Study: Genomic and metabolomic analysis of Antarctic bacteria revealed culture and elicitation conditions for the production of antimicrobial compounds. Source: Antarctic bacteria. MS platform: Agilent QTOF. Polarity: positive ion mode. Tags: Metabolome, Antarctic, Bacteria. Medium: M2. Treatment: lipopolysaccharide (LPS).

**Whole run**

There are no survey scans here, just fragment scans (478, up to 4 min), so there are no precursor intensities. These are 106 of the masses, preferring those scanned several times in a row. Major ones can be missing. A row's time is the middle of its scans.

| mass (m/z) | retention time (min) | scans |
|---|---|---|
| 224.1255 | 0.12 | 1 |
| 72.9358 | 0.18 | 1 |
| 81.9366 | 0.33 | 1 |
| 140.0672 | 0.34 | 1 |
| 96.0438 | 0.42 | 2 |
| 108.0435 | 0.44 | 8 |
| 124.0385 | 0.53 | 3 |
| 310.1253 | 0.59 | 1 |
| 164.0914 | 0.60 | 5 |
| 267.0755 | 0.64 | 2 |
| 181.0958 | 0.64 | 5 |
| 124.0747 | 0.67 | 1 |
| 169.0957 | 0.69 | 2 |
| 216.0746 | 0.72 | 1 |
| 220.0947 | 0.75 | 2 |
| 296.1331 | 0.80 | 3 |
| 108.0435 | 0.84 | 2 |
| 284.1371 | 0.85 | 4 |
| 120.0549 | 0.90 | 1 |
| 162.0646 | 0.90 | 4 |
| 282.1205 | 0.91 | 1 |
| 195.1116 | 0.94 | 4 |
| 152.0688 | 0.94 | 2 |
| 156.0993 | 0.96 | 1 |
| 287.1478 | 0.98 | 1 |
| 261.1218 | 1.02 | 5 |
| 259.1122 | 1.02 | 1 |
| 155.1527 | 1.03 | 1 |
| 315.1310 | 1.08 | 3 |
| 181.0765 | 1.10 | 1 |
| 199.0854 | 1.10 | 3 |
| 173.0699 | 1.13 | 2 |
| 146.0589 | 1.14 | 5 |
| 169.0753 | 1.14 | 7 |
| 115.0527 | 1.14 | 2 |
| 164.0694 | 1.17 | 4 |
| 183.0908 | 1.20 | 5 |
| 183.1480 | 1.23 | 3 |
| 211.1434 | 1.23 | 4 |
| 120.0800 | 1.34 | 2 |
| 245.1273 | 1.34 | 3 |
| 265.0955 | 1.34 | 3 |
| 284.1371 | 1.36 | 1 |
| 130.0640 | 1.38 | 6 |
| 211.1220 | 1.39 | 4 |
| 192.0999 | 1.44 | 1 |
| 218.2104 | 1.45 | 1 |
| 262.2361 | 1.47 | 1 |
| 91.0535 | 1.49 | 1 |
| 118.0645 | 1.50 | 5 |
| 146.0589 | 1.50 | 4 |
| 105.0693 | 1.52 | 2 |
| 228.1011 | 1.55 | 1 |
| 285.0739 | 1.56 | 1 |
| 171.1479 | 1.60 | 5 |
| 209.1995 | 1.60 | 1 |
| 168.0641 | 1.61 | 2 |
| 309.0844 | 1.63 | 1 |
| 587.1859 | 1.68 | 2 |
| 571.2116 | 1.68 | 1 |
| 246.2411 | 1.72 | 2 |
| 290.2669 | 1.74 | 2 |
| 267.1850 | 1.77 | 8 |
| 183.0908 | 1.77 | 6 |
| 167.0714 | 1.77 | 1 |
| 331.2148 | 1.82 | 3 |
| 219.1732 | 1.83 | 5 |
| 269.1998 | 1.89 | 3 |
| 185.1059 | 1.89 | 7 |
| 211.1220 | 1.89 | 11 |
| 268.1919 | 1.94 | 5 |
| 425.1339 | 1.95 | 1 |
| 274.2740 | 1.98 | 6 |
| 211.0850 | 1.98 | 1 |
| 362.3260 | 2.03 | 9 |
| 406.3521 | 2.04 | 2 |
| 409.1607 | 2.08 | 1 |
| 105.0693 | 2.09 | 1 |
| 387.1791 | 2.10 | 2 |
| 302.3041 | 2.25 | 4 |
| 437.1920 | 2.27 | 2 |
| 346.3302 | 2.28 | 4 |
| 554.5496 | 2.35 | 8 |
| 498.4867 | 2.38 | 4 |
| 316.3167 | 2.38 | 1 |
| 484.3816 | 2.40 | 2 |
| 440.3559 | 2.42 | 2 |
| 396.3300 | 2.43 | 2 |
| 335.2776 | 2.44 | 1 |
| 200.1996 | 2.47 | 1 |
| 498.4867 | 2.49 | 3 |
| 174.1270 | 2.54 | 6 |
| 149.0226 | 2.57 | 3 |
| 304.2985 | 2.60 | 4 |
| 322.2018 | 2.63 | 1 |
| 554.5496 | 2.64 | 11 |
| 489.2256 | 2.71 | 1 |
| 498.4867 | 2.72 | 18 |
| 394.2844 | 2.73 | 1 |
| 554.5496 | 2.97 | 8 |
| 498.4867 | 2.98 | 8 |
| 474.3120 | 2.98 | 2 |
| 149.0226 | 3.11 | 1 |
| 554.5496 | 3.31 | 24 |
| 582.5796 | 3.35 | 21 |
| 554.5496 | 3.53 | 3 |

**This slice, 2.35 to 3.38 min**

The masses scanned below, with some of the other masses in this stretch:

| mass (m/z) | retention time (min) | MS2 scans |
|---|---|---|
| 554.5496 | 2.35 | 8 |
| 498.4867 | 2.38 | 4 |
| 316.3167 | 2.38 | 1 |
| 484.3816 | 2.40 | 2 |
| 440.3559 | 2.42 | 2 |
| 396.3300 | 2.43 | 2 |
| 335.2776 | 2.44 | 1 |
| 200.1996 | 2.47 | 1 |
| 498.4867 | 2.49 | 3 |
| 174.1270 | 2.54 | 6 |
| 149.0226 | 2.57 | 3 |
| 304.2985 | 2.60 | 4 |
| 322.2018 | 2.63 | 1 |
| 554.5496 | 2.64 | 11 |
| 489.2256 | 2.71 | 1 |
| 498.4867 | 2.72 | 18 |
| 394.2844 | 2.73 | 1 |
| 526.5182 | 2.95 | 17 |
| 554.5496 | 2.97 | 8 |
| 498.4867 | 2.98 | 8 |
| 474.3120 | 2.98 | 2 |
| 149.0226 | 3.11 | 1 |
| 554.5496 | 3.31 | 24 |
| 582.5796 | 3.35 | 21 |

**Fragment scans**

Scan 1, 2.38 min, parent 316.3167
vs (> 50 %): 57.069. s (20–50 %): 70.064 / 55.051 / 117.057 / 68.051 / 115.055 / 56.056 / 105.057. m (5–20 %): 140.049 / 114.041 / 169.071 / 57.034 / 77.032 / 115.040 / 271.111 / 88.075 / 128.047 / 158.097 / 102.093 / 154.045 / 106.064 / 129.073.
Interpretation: Tentative composition C19H42NO2+. A better scan would help confirm this.

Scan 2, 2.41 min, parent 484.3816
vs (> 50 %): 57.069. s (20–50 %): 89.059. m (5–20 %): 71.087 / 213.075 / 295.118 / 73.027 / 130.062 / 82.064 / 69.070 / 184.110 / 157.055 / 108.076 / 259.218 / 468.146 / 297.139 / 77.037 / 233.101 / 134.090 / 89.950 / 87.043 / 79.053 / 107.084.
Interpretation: Tentatively CCCCCCCCCCOCCOCCOCCOCCOCCOCCOCCO or a related isomer (C24H50O8, [M+NH4]+). A better scan would help confirm this. Confidence 0.54.
Fragment ions:
57.069 C4H9+
69.070 C5H9+
71.087 C5H11+
73.027 C3H5O2+
77.037 C6H5+
79.053 C6H7+
87.043 C4H7O2+
89.059 C4H9O2+
107.084 C8H11+
184.110 C13H14N+
233.101 C10H17O6+

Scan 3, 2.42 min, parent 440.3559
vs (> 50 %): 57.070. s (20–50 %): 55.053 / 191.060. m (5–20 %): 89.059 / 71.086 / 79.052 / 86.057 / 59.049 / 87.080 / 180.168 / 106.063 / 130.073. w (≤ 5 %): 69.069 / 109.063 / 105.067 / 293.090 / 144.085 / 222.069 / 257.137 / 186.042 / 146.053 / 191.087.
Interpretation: Likely formula C22H46O7 ([M+NH4]+, ion C22H50NO7+). Confidence 0.80.
Structure candidates for C22H46O7 [M+NH4]+, most likely first:
CCCCCCCCCCOCCOCCOCCOCCOCCOCCO 0.50
none of these 0.50
Fragment ions:
55.053 C4H7+
57.070 C4H9+
59.049 C3H7O+
69.069 C5H9+
71.086 C5H11+
87.080 C5H11O+
89.059 C4H9O2+

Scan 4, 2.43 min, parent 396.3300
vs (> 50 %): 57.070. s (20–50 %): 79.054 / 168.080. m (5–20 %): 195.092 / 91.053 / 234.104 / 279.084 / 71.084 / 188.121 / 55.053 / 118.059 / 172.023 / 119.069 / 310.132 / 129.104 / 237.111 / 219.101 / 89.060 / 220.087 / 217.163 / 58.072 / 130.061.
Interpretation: Tentative composition C20H46NO6+. Confidence 0.58.
Structure candidates for C20H42O6 [M+NH4]+, most likely first:
2-[2-[2-[2-(2-decoxyethoxy)ethoxy]ethoxy]ethoxy]ethanol, CCCCCCCCCCOCCOCCOCCOCCOCCO 0.38
none of these 0.62
Fragment ions:
55.053 C4H7+
57.070 C4H9+
71.084 C5H11+
79.054 C6H7+
89.060 C4H9O2+
91.053 C7H7+
119.069 C5H11O3+

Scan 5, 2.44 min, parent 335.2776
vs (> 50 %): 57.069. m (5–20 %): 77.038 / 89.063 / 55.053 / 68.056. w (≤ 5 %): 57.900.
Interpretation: Tentative composition C18H39O5+. Confidence 0.72.
Structure candidates for C18H38O5 [M+H]+, most likely first:
2-[2-[2-(2-decoxyethoxy)ethoxy]ethoxy]ethanol, CCCCCCCCCCOCCOCCOCCOCCO 0.25
2-[2-[2-[2-(8-methylnonoxy)ethoxy]ethoxy]ethoxy]ethanol, CC(C)CCCCCCCOCCOCCOCCOCCO 0.04
2-[2-[2-[2-(3-methylnonoxy)ethoxy]ethoxy]ethoxy]ethanol, CCCCCCC(C)CCOCCOCCOCCOCCO 0.03
none of these 0.68
Fragment ions:
55.053 C4H7+
57.069 C4H9+
77.038 C6H5+

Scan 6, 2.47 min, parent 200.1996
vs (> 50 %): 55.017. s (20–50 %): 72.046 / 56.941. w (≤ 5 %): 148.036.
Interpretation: Tentative composition C12H26NO+. Confidence 0.62.
Fragment ions:
55.017 C3H3O+

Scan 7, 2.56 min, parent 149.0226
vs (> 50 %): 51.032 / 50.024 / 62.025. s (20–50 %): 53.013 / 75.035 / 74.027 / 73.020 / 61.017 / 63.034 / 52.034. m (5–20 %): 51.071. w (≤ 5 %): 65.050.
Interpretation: Tentative composition C8H5O3+. Some main peaks are unassigned, so the spectrum may be mixed.

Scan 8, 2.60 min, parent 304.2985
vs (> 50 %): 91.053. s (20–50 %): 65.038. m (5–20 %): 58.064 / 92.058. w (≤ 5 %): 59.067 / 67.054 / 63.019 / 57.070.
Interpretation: Likely Benzododecinium, CCCCCCCCCCCC[N+](C)(C)Cc1ccccc1 or a close isomer (C21H38N, [M]+). Confidence 0.89. Class: Benzene and substituted derivatives.
Fragment ions:
58.064 C3H8N+
65.038 C5H5+
91.053 C7H7+

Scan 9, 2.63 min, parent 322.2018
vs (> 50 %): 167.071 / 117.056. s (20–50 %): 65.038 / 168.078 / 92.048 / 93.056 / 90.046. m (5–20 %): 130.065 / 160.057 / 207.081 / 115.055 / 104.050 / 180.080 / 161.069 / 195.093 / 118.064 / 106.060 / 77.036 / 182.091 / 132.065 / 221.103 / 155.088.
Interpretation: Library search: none. Formula candidates: C18H28NO4+ 0.32. Low-mass fragments fit 132.065 C5H10NO3+, 130.065 C9H8N+, 115.055 C9H7+, 104.050 C7H6N+. Often a marker: 130.065 (indole methylene); isomers are possible.

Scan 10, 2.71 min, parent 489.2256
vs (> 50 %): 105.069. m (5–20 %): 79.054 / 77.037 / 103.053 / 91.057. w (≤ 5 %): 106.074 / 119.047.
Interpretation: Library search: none. Formula candidates: C25H38NaO6S+ 0.15.

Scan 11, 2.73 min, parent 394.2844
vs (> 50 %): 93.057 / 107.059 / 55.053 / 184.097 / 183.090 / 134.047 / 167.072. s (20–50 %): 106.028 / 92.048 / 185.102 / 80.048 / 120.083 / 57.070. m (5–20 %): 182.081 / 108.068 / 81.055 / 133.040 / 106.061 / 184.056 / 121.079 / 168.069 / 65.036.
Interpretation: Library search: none. No formula scored well. Low-mass fragments fit 57.070 C4H9+, 55.053 C4H7+.

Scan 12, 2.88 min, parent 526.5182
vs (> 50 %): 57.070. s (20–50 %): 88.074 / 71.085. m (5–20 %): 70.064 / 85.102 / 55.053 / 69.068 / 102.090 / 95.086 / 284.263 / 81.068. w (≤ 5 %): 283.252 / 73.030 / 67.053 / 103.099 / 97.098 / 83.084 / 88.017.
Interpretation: Likely formula C33H64O3 ([M+NH4]+, ion C33H68NO3+). Confidence 0.89.
Fragment ions:
55.053 C4H7+
57.070 C4H9+
69.068 C5H9+
71.085 C5H11+
85.102 C6H13+
95.086 C7H11+

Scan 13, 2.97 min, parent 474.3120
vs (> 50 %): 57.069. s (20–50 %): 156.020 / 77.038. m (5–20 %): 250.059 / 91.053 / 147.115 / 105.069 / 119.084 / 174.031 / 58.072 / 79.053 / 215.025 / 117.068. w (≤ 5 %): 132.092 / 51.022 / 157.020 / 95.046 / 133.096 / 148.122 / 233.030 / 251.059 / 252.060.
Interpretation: Tentative composition C28H45NO3P+. Confidence 0.79.
Structure candidates for C28H44NO3P [M+H]+, most likely first:
CC(C)(C)c1ccc(OP(N)(=O)Oc2ccc(C(C)(C)C)cc2C(C)(C)C)c(C(C)(C)C)c1 (in silico) 0.15
none of these 0.85
Fragment ions:
57.069 C4H9+
77.038 C6H5+
79.053 C6H7+
91.053 C7H7+
105.069 C8H9+
117.068 C9H9+
119.084 C9H11+
147.115 C11H15+
174.031 C6H9NO3P+

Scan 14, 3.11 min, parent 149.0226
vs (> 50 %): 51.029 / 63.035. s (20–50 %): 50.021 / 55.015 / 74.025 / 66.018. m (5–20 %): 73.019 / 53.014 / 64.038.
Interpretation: Tentative composition C8H5O3+. Some main peaks are unassigned, so the spectrum may be mixed.

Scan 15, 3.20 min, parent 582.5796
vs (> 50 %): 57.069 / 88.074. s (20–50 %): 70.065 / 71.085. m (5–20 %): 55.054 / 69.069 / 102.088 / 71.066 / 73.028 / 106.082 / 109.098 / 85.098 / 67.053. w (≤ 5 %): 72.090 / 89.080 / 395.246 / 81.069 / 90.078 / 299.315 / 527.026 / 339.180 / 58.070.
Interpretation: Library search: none. Formula candidates: C37H76NO3+ 0.76. The first would be C37H75NO3 as [M+H]+. Assuming C37H76NO3+: assigned ions: 88.074 C4H10NO+, 73.028 C3H5O2+, 71.085 C5H11+, 70.065 C4H8N+, 69.069 C5H9+, 67.053 C5H7+, 57.069 C4H9+, 55.054 C4H7+.

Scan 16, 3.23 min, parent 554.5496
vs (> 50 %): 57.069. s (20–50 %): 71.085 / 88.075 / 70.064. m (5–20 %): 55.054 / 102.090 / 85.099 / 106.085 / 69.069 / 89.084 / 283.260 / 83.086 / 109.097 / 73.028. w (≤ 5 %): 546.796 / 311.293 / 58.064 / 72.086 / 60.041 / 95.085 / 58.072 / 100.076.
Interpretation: Tentative composition C35H72NO3+. Confidence 0.88.
Fragment ions:
55.054 C4H7+
57.069 C4H9+
69.069 C5H9+
71.085 C5H11+
73.028 C3H5O2+
83.086 C6H11+
85.099 C6H13+
283.260 C18H35O2+
311.293 C20H39O2+

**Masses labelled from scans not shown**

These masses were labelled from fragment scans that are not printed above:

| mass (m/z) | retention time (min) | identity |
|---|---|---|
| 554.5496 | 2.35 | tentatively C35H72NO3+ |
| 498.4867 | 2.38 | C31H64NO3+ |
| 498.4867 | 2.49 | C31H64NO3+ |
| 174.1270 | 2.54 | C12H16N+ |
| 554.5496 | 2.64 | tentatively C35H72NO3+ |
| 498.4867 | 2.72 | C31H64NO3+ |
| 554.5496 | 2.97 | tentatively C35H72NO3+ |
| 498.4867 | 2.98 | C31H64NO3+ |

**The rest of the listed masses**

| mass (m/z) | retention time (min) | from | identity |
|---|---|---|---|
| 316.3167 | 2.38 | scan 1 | tentatively C19H42NO2+ |
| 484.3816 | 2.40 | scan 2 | tentatively CCCCCCCCCCOCCOCCOCCOCCOCCOCCOCCO or an isomer, C24H50O8 [M+NH4]+, usually a lab contaminant |
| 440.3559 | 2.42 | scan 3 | probably C22H46O7 [M+NH4]+ |
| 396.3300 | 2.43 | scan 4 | tentatively C20H46NO6+ |
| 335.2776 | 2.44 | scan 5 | tentatively C18H39O5+ |
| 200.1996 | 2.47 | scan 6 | tentatively C12H26NO+ |
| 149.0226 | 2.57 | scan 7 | tentatively C8H5O3+ (the spectrum may be mixed) |
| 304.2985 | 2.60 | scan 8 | likely Benzododecinium or an isomer, C21H38N [M]+, usually a lab contaminant |
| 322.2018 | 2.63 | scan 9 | unknown |
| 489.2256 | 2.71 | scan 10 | unknown |
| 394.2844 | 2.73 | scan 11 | unknown |
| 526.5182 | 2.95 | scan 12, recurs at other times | probably C33H64O3 [M+NH4]+ (perhaps background, or a peak's tail) |
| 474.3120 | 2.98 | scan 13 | tentatively C28H45NO3P+ |
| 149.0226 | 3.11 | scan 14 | tentatively C8H5O3+ (the spectrum may be mixed) |
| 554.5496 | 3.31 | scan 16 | tentatively C35H72NO3+ |
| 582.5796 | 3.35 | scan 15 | unknown |